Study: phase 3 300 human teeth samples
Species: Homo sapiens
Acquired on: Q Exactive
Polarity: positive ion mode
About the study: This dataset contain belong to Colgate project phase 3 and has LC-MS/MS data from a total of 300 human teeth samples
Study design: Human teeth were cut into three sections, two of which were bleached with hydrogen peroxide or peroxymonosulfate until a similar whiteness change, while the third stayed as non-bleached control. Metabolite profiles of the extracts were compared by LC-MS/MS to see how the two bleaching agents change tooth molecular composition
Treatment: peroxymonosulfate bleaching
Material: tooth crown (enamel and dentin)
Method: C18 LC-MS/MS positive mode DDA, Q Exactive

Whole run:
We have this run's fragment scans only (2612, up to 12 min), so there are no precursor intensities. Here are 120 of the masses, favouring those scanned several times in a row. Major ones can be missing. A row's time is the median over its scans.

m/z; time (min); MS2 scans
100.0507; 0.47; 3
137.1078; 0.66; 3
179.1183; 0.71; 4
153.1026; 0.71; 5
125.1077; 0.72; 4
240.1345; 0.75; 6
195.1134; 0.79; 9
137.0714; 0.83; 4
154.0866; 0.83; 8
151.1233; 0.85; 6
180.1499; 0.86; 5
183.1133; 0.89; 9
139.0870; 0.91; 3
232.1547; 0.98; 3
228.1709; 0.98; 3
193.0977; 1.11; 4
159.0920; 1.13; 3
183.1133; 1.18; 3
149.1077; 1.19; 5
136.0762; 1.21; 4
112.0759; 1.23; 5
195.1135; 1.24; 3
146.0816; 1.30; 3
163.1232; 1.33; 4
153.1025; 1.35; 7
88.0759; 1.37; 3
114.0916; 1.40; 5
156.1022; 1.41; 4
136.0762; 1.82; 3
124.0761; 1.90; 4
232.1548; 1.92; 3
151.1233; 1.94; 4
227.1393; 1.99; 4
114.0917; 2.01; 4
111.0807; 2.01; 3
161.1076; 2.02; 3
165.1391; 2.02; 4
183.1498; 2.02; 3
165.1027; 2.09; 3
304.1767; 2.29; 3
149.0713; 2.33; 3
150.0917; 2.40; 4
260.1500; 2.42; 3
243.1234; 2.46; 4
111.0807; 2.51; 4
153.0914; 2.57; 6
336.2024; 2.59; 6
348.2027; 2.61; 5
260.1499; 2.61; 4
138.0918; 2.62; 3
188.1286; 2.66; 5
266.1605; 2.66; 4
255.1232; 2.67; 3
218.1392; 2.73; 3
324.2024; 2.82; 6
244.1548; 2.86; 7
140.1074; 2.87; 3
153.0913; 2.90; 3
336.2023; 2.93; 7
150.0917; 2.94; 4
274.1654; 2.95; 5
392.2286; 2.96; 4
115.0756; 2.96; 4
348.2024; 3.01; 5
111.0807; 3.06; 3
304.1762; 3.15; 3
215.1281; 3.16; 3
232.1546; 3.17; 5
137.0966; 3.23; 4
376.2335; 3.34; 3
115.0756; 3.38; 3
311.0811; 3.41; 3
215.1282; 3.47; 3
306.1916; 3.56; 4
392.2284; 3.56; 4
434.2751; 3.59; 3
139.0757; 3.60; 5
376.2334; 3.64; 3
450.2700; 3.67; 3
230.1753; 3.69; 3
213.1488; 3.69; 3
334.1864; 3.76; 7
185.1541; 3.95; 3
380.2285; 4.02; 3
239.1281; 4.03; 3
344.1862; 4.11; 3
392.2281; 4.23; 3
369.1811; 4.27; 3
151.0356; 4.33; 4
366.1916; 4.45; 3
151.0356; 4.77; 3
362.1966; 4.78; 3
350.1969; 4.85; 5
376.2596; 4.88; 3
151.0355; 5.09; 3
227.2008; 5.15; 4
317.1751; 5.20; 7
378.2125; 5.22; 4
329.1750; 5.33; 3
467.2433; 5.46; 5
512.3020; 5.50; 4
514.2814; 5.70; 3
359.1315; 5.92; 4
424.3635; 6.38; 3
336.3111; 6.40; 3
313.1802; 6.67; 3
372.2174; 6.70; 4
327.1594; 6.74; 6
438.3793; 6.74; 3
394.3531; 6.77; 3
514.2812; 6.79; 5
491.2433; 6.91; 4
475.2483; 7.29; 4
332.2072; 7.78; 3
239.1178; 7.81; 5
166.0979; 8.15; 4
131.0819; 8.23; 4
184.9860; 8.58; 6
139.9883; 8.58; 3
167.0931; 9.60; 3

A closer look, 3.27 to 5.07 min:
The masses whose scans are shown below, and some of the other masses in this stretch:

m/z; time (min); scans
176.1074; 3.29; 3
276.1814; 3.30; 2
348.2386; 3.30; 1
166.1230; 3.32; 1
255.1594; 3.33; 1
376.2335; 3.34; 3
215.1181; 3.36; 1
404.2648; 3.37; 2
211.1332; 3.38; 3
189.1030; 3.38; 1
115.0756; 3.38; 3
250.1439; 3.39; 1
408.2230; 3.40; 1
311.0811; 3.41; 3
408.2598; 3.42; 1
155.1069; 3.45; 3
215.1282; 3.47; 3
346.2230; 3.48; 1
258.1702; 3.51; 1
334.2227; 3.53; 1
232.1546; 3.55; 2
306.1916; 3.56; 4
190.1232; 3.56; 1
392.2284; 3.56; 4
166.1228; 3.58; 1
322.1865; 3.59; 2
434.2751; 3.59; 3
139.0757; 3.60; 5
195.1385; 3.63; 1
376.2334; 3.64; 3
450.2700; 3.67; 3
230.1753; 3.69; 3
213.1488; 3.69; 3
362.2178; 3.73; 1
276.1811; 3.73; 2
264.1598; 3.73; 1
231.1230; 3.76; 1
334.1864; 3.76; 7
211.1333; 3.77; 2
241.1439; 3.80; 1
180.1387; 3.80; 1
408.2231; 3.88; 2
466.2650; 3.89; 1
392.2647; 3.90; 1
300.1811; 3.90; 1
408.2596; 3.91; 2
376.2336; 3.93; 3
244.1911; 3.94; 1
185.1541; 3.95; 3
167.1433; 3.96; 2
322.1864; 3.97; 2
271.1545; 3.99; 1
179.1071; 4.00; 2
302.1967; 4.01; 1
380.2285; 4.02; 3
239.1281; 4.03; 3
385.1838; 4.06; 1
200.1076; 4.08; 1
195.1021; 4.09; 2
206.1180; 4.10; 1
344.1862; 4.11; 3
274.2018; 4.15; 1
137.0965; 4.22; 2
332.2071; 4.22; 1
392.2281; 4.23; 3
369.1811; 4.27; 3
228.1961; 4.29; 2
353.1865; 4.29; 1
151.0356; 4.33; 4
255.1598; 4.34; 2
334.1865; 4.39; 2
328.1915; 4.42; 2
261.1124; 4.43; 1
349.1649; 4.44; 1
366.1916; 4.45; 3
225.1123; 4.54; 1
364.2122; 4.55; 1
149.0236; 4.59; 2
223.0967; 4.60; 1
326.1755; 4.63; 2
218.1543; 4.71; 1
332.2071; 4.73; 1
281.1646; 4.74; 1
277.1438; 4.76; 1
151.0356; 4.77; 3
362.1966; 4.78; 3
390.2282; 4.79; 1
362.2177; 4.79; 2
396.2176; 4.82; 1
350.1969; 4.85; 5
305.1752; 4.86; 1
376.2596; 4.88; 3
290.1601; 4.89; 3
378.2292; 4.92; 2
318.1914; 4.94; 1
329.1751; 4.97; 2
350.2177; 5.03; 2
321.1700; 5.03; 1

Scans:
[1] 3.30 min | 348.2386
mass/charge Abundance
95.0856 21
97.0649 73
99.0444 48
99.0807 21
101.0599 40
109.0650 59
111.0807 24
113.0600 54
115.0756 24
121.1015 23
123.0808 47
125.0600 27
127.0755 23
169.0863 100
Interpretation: Ion formula probably C17H34NO6+.
Peak assignments: 95.0856 C7H11+; 97.0649 C6H9O+; 99.0444 C5H7O2+; 99.0807 C6H11O+; 101.0599 C5H9O2+; 109.0650 C7H9O+; 111.0807 C7H11O+; 113.0600 C6H9O2+; 115.0756 C6H11O2+; 121.1015 C9H13+; 125.0600 C7H9O2+; 127.0755 C7H11O2+; 169.0863 C9H13O3+

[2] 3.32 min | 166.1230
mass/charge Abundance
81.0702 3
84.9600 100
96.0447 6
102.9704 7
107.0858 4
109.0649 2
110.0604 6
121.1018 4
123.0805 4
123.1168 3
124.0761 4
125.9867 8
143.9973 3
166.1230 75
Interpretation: Ion formula probably C10H16NO+. Much of the strong signal is not assigned to this ion.

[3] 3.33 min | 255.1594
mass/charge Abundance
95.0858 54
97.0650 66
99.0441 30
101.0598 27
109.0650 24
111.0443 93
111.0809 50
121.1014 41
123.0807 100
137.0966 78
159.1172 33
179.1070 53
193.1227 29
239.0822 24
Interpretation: Fragments with one fitting formula: 137.0966 C9H13O+, 121.1014 C9H13+, 111.0809 C7H11O+, 111.0443 C6H7O2+, 109.0650 C7H9O+, 101.0598 C5H9O2+, 99.0441 C5H7O2+, 97.0650 C6H9O+, 95.0858 C7H11+. No formula scored well. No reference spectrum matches.

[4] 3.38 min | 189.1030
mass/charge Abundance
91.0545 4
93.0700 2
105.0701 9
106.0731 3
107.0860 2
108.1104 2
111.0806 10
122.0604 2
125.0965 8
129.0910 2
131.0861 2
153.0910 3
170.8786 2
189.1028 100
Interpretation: Composition C11H13N2O+; not identified further. This scan alone may not settle the call.

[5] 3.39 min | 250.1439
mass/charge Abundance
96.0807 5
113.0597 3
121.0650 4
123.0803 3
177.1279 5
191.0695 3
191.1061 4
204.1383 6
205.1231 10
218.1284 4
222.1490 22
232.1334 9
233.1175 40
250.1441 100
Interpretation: Composition C14H20NO3+; not identified further.
Peak assignments: 96.0807 C6H10N+; 113.0597 C6H9O2+; 121.0650 C8H9O+; 177.1279 C12H17O+; 204.1383 C13H18NO+; 205.1231 C13H17O2+; 222.1490 C13H20NO2+; 232.1334 C14H18NO2+; 233.1175 C14H17O3+; 250.1441 precursor

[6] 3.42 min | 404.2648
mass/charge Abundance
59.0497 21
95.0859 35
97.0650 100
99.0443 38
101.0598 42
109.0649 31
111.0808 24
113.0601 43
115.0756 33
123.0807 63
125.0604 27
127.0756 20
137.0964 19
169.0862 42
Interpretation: Likely formula C20H34O7 ([M+NH4]+, ion C20H38NO7+).
Peak assignments: 59.0497 C3H7O+; 95.0859 C7H11+; 97.0650 C6H9O+; 99.0443 C5H7O2+; 101.0598 C5H9O2+; 109.0649 C7H9O+; 111.0808 C7H11O+; 113.0601 C6H9O2+; 115.0756 C6H11O2+; 125.0604 C7H9O2+; 127.0756 C7H11O2+; 137.0964 C9H13O+; 169.0862 C9H13O3+

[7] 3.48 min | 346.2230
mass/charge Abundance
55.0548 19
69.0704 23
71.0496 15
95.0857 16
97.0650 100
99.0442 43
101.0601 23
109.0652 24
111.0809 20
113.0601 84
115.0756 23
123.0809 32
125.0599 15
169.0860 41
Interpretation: Composition C17H32NO6+; not identified further.
Peak assignments: 55.0548 C4H7+; 69.0704 C5H9+; 71.0496 C4H7O+; 95.0857 C7H11+; 97.0650 C6H9O+; 99.0442 C5H7O2+; 101.0601 C5H9O2+; 109.0652 C7H9O+; 111.0809 C7H11O+; 113.0601 C6H9O2+; 115.0756 C6H11O2+; 125.0599 C7H9O2+; 169.0860 C9H13O3+

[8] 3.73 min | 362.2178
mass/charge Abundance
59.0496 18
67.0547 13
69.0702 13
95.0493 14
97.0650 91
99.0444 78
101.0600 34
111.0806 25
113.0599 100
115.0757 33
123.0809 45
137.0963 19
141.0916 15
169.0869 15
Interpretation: Composition C17H32NO7+; not identified further.
Peak assignments: 59.0496 C3H7O+; 67.0547 C5H7+; 69.0702 C5H9+; 95.0493 C6H7O+; 97.0650 C6H9O+; 99.0444 C5H7O2+; 101.0600 C5H9O2+; 111.0806 C7H11O+; 113.0599 C6H9O2+; 115.0757 C6H11O2+; 137.0963 C9H13O+; 141.0916 C8H13O2+; 169.0869 C9H13O3+

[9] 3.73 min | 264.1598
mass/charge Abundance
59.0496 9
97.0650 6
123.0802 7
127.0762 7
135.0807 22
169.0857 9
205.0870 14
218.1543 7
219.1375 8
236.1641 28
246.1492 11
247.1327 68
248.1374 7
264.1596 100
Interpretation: Composition C15H22NO3+; not identified further.
Peak assignments: 59.0496 C3H7O+; 97.0650 C6H9O+; 127.0762 C7H11O2+; 135.0807 C9H11O+; 169.0857 C9H13O3+; 205.0870 C12H13O3+; 218.1543 C14H20NO+; 246.1492 C15H20NO2+; 247.1327 C15H19O3+; 264.1596 precursor

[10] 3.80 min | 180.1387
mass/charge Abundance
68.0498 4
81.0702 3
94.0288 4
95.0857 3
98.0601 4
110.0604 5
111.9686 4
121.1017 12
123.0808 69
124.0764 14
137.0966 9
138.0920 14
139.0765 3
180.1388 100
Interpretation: Composition C11H18NO+; not identified further.
Peak assignments: 68.0498 C4H6N+; 81.0702 C6H9+; 94.0288 C5H4NO+; 95.0857 C7H11+; 98.0601 C5H8NO+; 110.0604 C6H8NO+; 121.1017 C9H13+; 124.0764 C7H10NO+; 137.0966 C9H13O+; 138.0920 C8H12NO+; 180.1388 precursor

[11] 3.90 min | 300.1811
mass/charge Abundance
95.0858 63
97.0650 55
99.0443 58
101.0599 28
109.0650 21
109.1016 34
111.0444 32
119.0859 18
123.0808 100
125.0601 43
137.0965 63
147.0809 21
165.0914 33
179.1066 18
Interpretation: Composition C15H26NO5+; not identified further.
Peak assignments: 95.0858 C7H11+; 97.0650 C6H9O+; 99.0443 C5H7O2+; 101.0599 C5H9O2+; 109.0650 C7H9O+; 109.1016 C8H13+; 111.0444 C6H7O2+; 119.0859 C9H11+; 125.0601 C7H9O2+; 137.0965 C9H13O+; 147.0809 C10H11O+; 165.0914 C10H13O2+; 179.1066 C11H15O2+

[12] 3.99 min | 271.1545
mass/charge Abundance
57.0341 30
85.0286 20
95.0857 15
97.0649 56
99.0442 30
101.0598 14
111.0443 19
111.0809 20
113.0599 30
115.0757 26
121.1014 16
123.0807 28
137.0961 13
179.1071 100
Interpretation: Composition C14H23O5+; not identified further.
Peak assignments: 57.0341 C3H5O+; 85.0286 C4H5O2+; 95.0857 C7H11+; 97.0649 C6H9O+; 99.0442 C5H7O2+; 101.0598 C5H9O2+; 111.0443 C6H7O2+; 111.0809 C7H11O+; 113.0599 C6H9O2+; 115.0757 C6H11O2+; 121.1014 C9H13+; 137.0961 C9H13O+; 179.1071 C11H15O2+

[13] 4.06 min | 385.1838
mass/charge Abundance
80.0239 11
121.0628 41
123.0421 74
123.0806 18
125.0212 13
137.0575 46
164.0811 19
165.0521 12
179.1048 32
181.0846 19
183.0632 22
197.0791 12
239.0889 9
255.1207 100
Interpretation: Likely formula C17H30O8 ([M+Na]+, ion C17H30NaO8+). Another ion of the same compound would help confirm this.
Peak assignments: 121.0628 C6H10NaO+; 123.0421 C5H8NaO2+; 125.0212 C4H6NaO3+; 137.0575 C6H10NaO2+; 165.0521 C7H10NaO3+; 179.1048 C9H16NaO2+; 181.0846 C8H14NaO3+; 183.0632 C7H12NaO4+; 197.0791 C8H14NaO4+; 239.0889 C10H16NaO5+; 255.1207 C11H20NaO5+

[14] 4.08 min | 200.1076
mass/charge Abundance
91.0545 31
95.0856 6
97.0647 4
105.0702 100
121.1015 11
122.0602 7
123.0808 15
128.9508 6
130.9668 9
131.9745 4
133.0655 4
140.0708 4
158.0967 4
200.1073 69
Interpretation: Composition C13H14NO+; not identified further.
Peak assignments: 91.0545 C7H7+; 95.0856 C7H11+; 97.0647 C6H9O+; 105.0702 C8H9+; 122.0602 C7H8NO+; 133.0655 C9H9O+; 158.0967 C11H12N+; 200.1073 precursor

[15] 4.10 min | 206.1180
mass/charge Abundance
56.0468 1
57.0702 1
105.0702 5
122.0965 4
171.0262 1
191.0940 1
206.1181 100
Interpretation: Composition C12H16NO2+; not identified further.
Peak assignments: 57.0702 C4H9+; 105.0702 C8H9+; 122.0965 C8H12N+; 191.0940 C11H13NO2+•; 206.1181 precursor

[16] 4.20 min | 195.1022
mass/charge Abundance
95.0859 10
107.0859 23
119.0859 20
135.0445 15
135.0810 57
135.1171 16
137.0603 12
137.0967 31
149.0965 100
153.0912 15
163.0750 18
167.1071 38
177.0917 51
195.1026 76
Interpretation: Likely formula C11H14O3 ([M+H]+, ion C11H15O3+).
Peak assignments: 95.0859 C7H11+; 107.0859 C8H11+; 119.0859 C9H11+; 135.0445 C8H7O2+; 135.0810 C9H11O+; 137.0603 C8H9O2+; 137.0967 C9H13O+; 149.0965 C10H13O+; 153.0912 C9H13O2+; 163.0750 C10H11O2+; 167.1071 C10H15O2+; 177.0917 C11H13O2+; 195.1026 precursor

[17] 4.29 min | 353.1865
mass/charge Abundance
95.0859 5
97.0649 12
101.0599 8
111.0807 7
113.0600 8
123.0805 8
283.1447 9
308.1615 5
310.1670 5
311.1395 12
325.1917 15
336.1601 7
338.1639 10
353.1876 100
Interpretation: Ion formula probably C21H25N2O3+.
Peak assignments: 95.0859 C7H11+; 97.0649 C6H9O+; 101.0599 C5H9O2+; 111.0807 C7H11O+; 113.0600 C6H9O2+; 283.1447 C17H19N2O2+; 311.1395 C18H19N2O3+; 325.1917 C20H25N2O2+; 336.1601 C21H22NO3+; 338.1639 C20H22N2O3+•; 353.1876 precursor

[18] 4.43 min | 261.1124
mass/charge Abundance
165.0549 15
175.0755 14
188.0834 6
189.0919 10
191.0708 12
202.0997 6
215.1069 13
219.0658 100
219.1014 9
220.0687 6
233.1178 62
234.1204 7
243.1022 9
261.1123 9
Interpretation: Composition C15H17O4+; not identified further.
Peak assignments: 165.0549 C9H9O3+; 175.0755 C11H11O2+; 189.0919 C12H13O2+; 191.0708 C11H11O3+; 215.1069 C14H15O2+; 219.0658 C12H11O4+; 219.1014 C13H15O3+; 233.1178 C14H17O3+; 243.1022 C15H15O3+; 261.1123 precursor

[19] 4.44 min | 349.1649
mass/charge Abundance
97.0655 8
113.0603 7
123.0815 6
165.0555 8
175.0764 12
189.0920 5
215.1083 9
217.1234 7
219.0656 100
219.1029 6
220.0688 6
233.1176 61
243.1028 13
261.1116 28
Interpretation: Composition C19H25O6+; not identified further.
Peak assignments: 97.0655 C6H9O+; 113.0603 C6H9O2+; 165.0555 C9H9O3+; 175.0764 C11H11O2+; 189.0920 C12H13O2+; 217.1234 C14H17O2+; 219.0656 C12H11O4+; 219.1029 C13H15O3+; 233.1176 C14H17O3+; 243.1028 C15H15O3+

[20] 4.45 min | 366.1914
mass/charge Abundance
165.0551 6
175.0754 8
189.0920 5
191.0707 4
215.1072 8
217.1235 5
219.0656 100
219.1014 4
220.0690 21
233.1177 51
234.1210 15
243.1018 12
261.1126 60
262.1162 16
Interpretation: Likely formula C19H24O6 ([M+NH4]+, ion C19H28NO6+).
Peak assignments: 165.0551 C9H9O3+; 175.0754 C11H11O2+; 189.0920 C12H13O2+; 215.1072 C14H15O2+; 217.1235 C14H17O2+; 219.0656 C12H11O4+; 219.1014 C13H15O3+; 233.1177 C14H17O3+; 261.1126 C15H17O4+

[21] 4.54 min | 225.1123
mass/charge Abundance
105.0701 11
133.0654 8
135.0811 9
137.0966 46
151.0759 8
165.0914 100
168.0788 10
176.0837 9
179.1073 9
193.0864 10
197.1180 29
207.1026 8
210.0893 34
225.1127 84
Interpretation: Likely formula C12H16O4 ([M+H]+, ion C12H17O4+).
Peak assignments: 105.0701 C8H9+; 133.0654 C9H9O+; 135.0811 C9H11O+; 137.0966 C9H13O+; 151.0759 C9H11O2+; 165.0914 C10H13O2+; 179.1073 C11H15O2+; 193.0864 C11H13O3+; 197.1180 C11H17O3+; 207.1026 C12H15O3+; 210.0893 C11H14O4+•; 225.1127 precursor
Candidates for C12H16O4 [M+H]+, with the chance of each: COC1=C(C)C(=O)C(OC)=C(C(C)C)C1=O 18%; COC1=C(OC)C(=O)C(C(C)C)=C(C)C1=O 5%; something else 77%

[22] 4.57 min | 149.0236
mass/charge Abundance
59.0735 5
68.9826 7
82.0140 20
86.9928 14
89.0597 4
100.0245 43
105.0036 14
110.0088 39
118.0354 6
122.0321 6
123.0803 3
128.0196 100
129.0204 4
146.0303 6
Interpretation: Composition C8H5O3+; not identified further. This scan alone may not settle the call. Much of the strong signal is not assigned to this ion.

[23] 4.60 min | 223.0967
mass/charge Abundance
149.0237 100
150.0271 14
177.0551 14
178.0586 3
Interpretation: [M+H]+ of C12H14O4, probably Diethyl phthalate, CCOC(=O)c1ccccc1C(=O)OCC.
Peak assignments: 149.0237 C8H5O3+; 177.0551 C10H9O3+
Candidates for C12H14O4 [M+H]+, with the chance of each: Diethyl phthalate, CCOC(=O)c1ccccc1C(=O)OCC 86%; something else 14%

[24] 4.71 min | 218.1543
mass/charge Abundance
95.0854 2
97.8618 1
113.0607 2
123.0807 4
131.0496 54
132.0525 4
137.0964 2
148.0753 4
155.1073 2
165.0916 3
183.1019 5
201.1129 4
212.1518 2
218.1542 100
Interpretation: Composition C14H20NO+; not identified further. Class: Cinnamic acids and derivatives.
Peak assignments: 95.0854 C7H11+; 131.0496 C9H7O+; 148.0753 C9H10NO+; 218.1542 precursor

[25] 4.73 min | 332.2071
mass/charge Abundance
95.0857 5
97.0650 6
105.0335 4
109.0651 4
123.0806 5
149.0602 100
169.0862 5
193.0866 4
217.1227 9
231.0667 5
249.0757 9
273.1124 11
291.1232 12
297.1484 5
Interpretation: Ion formula probably C16H30NO6+. This spectrum alone may not be enough to confirm it.
Peak assignments: 95.0857 C7H11+; 97.0650 C6H9O+; 105.0335 C7H5O+; 149.0602 C9H9O2+; 169.0862 C9H13O3+; 217.1227 C14H17O2+

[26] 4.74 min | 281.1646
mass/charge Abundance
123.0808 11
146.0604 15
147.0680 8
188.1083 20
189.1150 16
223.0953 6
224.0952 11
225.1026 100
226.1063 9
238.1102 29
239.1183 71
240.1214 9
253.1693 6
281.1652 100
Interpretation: Ion formula probably C18H21N2O+.
Peak assignments: 146.0604 C9H8NO+; 188.1083 C12H14NO+; 189.1150 C12H15NO+•; 224.0952 C14H12N2O+•; 225.1026 C14H13N2O+; 238.1102 C15H14N2O+•; 239.1183 C15H15N2O+; 281.1652 precursor

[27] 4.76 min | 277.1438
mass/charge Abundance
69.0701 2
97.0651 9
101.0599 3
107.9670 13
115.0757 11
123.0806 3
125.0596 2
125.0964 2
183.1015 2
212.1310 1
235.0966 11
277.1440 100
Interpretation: Composition C16H21O4+; not identified further.
Peak assignments: 69.0701 C5H9+; 97.0651 C6H9O+; 101.0599 C5H9O2+; 115.0757 C6H11O2+; 125.0596 C7H9O2+; 125.0964 C8H13O+; 183.1015 C10H15O3+; 235.0966 C13H15O4+; 277.1440 precursor

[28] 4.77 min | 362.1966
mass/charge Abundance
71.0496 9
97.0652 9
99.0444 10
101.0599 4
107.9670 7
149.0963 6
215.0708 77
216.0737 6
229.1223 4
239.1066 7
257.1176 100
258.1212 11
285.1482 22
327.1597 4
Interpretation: Likely formula C20H24O5 ([M+NH4]+, ion C20H28NO5+).
Peak assignments: 71.0496 C4H7O+; 97.0652 C6H9O+; 99.0444 C5H7O2+; 101.0599 C5H9O2+; 149.0963 C10H13O+; 215.0708 C13H11O3+; 229.1223 C15H17O2+; 257.1176 C16H17O3+; 327.1597 C20H23O4+
Candidates for C20H24O5 [M+NH4]+, with the chance of each: CC(C)=CCC(OC(=O)C(C)C)c1coc(-c2cc(O)ccc2O)c1 10%; something else 90%

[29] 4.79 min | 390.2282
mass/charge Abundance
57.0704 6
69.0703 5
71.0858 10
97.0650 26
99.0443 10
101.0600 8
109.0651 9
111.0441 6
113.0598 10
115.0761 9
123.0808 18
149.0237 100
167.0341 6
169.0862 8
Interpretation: Likely formula C22H28O5 ([M+NH4]+, ion C22H32NO5+).
Peak assignments: 57.0704 C4H9+; 69.0703 C5H9+; 71.0858 C5H11+; 97.0650 C6H9O+; 99.0443 C5H7O2+; 101.0600 C5H9O2+; 109.0651 C7H9O+; 111.0441 C6H7O2+; 113.0598 C6H9O2+; 115.0761 C6H11O2+; 149.0237 C8H5O3+; 167.0341 C8H7O4+; 169.0862 C9H13O3+

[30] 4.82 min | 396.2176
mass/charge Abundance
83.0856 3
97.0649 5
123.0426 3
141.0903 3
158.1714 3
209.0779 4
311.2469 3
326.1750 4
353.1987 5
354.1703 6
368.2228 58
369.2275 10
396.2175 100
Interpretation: Composition C24H30NO4+; not identified further.
Peak assignments: 83.0856 C6H11+; 97.0649 C6H9O+; 326.1750 C20H24NO3+; 354.1703 C21H24NO4+; 368.2228 C23H30NO3+; 396.2175 precursor

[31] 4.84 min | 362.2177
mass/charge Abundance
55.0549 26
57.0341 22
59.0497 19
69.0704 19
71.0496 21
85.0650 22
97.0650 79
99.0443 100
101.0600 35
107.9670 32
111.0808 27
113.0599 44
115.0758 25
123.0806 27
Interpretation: Ion formula probably C17H32NO7+.
Peak assignments: 55.0549 C4H7+; 57.0341 C3H5O+; 59.0497 C3H7O+; 69.0704 C5H9+; 71.0496 C4H7O+; 85.0650 C5H9O+; 97.0650 C6H9O+; 99.0443 C5H7O2+; 101.0600 C5H9O2+; 111.0808 C7H11O+; 113.0599 C6H9O2+; 115.0758 C6H11O2+
Candidates for C17H28O7 [M+NH4]+, with the chance of each: Monic acid A, CC(=CC(=O)O)CC1OCC(CC2OC2C(C)C(C)O)C(O)C1O 20%; something else 80%

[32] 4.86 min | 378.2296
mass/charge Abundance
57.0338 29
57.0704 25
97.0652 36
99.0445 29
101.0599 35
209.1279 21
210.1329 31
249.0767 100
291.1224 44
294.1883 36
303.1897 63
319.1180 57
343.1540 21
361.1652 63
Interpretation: Fragments with one fitting formula: 101.0599 C5H9O2+, 99.0445 C5H7O2+, 97.0652 C6H9O+, 57.0704 C4H9+, 57.0338 C3H5O+. No formula scored well. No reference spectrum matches.

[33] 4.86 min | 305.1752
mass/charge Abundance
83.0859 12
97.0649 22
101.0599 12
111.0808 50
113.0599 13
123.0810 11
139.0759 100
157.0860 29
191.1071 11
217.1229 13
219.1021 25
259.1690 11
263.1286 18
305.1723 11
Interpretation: Composition C18H25O4+; not identified further.
Peak assignments: 83.0859 C6H11+; 97.0649 C6H9O+; 101.0599 C5H9O2+; 111.0808 C7H11O+; 113.0599 C6H9O2+; 139.0759 C8H11O2+; 157.0860 C8H13O3+; 191.1071 C12H15O2+; 217.1229 C14H17O2+; 219.1021 C13H15O3+; 259.1690 C17H23O2+; 263.1286 C15H19O4+; 305.1723 precursor

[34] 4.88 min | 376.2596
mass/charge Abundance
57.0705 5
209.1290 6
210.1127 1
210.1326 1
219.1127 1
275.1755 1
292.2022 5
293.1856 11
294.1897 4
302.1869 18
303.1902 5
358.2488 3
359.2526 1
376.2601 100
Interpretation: [M+H]+ of C21H33N3O3, probably CC(C)(C)C(=O)Nc1cc(NC(=O)C(C)(C)C)cc(NC(=O)C(C)(C)C)c1. Class: Benzene and substituted derivatives.
Peak assignments: 57.0705 C4H9+; 209.1290 C11H17N2O2+; 210.1127 C11H16NO3+; 219.1127 C12H15N2O2+; 275.1755 C16H23N2O2+; 292.2022 C16H26N3O2+; 302.1869 C17H24N3O2+; 358.2488 C21H32N3O2+; 376.2601 precursor
Candidates for C21H33N3O3 [M+H]+, with the chance of each: CC(C)(C)C(=O)Nc1cc(NC(=O)C(C)(C)C)cc(NC(=O)C(C)(C)C)c1 76%; something else 24%

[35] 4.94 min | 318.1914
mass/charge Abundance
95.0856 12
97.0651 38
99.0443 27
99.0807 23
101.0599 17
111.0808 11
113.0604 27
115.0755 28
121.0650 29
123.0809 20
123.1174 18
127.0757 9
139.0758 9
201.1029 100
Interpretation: Likely formula C15H24O6 ([M+NH4]+, ion C15H28NO6+). This scan alone may not settle the call.
Peak assignments: 95.0856 C7H11+; 97.0651 C6H9O+; 99.0443 C5H7O2+; 99.0807 C6H11O+; 101.0599 C5H9O2+; 111.0808 C7H11O+; 113.0604 C6H9O2+; 115.0755 C6H11O2+; 121.0650 C8H9O+; 123.1174 C9H15+; 127.0757 C7H11O2+; 139.0758 C8H11O2+

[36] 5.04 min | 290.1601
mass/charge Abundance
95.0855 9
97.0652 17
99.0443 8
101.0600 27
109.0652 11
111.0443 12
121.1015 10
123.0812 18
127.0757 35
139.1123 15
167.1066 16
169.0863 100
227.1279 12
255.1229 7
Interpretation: Likely formula C13H20O6 ([M+NH4]+, ion C13H24NO6+).
Peak assignments: 95.0855 C7H11+; 97.0652 C6H9O+; 99.0443 C5H7O2+; 101.0600 C5H9O2+; 109.0652 C7H9O+; 111.0443 C6H7O2+; 121.1015 C9H13+; 127.0757 C7H11O2+; 139.1123 C9H15O+; 167.1066 C10H15O2+; 169.0863 C9H13O3+; 227.1279 C12H19O4+; 255.1229 C13H19O5+

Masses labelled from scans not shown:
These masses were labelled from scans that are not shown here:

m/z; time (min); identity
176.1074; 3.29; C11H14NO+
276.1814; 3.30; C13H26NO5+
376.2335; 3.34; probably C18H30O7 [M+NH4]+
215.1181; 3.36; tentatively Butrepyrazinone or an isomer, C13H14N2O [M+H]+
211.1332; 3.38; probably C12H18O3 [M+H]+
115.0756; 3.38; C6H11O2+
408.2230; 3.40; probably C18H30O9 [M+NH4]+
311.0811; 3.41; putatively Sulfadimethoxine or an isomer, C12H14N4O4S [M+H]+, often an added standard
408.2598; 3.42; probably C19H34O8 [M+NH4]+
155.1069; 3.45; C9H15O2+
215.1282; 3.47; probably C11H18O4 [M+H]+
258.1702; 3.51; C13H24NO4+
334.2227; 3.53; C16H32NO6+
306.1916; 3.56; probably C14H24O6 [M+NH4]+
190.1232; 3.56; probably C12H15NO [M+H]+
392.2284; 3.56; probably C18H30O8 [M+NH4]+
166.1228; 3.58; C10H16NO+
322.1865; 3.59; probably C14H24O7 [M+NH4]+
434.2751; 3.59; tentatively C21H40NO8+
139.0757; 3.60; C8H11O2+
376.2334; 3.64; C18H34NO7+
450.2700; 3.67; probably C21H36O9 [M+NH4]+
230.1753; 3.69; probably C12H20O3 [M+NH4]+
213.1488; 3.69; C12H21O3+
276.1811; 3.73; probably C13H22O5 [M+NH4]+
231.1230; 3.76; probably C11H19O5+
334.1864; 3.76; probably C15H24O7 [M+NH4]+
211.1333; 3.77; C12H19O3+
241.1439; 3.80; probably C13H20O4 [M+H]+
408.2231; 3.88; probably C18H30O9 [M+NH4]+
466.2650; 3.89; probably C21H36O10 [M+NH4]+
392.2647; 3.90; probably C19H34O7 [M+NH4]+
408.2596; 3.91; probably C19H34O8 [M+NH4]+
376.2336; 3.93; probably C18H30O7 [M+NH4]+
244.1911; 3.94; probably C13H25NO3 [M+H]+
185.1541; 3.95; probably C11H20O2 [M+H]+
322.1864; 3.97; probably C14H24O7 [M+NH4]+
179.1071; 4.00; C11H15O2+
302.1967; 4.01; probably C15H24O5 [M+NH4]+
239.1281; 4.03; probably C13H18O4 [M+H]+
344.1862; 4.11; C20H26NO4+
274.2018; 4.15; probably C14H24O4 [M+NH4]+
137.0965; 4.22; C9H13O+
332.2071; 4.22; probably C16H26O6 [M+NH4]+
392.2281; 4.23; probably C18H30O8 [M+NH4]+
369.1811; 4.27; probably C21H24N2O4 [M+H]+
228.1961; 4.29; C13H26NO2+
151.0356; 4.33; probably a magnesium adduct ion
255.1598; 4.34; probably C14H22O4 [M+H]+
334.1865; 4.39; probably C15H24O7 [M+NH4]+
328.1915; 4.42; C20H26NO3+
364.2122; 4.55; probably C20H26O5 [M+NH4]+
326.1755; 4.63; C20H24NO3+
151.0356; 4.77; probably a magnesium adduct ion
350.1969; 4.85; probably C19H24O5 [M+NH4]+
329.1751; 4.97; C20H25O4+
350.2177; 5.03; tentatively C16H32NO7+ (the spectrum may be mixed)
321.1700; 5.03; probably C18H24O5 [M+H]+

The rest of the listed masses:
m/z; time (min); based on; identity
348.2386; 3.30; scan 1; tentatively C17H34NO6+
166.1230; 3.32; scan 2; tentatively C10H16NO+ (the spectrum may be mixed)
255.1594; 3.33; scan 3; not assigned
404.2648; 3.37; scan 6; probably C20H34O7 [M+NH4]+
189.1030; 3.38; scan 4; probably C11H13N2O+
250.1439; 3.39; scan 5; C14H20NO3+
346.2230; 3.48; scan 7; C17H32NO6+
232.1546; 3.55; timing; probably [M+NH4]+ of the molecule that gives 215.1282 (C11H18O4)
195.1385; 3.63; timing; probably [M+H-H2O]+ of the molecule that gives 230.1753 (C12H20O3)
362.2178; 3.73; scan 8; C17H32NO7+
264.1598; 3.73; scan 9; C15H22NO3+
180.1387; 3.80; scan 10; C11H18NO+
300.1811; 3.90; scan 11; C15H26NO5+
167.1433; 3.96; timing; probably [M+H-H2O]+ of the molecule that gives 185.1541 (C11H20O2)
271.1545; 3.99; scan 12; C14H23O5+
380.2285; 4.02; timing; probably [M+NH4]+ of the molecule that gives 385.1838 (C17H30O8)
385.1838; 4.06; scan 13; probably C17H30O8 [M+Na]+
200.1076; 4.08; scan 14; C13H14NO+
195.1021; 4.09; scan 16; probably C11H14O3 [M+H]+
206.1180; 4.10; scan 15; C12H16NO2+
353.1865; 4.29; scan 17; tentatively C21H25N2O3+
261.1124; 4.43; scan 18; C15H17O4+
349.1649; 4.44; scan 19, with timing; probably [M+H]+ of the molecule that gives 366.1916 (C19H24O6)
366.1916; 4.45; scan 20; probably C19H24O6 [M+NH4]+
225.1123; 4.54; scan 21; probably C12H16O4 [M+H]+
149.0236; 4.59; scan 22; probably C8H5O3+ (the spectrum may be mixed)
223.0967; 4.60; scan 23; likely Diethyl phthalate, C12H14O4 [M+H]+, usually a lab contaminant
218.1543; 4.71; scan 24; C14H20NO+
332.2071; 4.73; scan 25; tentatively C16H30NO6+
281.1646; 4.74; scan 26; tentatively C18H21N2O+
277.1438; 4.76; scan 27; C16H21O4+
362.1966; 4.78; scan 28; probably C20H24O5 [M+NH4]+
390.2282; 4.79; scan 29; probably C22H28O5 [M+NH4]+
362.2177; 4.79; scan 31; tentatively C17H32NO7+
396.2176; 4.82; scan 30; C24H30NO4+
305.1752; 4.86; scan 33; C18H25O4+
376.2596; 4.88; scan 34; likely CC(C)(C)C(=O)Nc1cc(NC(=O)C(C)(C)C)cc(NC(=O)C(C)(C)C)c1, C21H33N3O3 [M+H]+, usually a lab contaminant
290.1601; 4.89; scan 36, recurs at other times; probably C13H20O6 [M+NH4]+ (perhaps background, or a peak's tail)
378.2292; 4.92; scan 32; not assigned
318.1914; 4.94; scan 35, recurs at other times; probably C15H24O6 [M+NH4]+ (perhaps background, or a peak's tail)

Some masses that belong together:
- At 3.47 min, 2 masses probably come from one molecule, C11H18O4: 215.1282 [M+H]+ and 232.1546 [M+NH4]+.
- At 3.69 min, 2 masses probably come from one molecule, C12H20O3: 230.1753 [M+NH4]+ and 195.1385 [M+H-H2O]+.
- At 3.95 min, 2 masses probably come from one molecule, C11H20O2: 185.1541 [M+H]+ and 167.1433 [M+H-H2O]+.
- At 4.06 min, 2 masses probably come from one molecule, C17H30O8: 385.1838 [M+Na]+ and 380.2285 [M+NH4]+.
- At 4.45 min, 2 masses probably come from one molecule, C19H24O6: 366.1916 [M+NH4]+ and 349.1649 [M+H]+.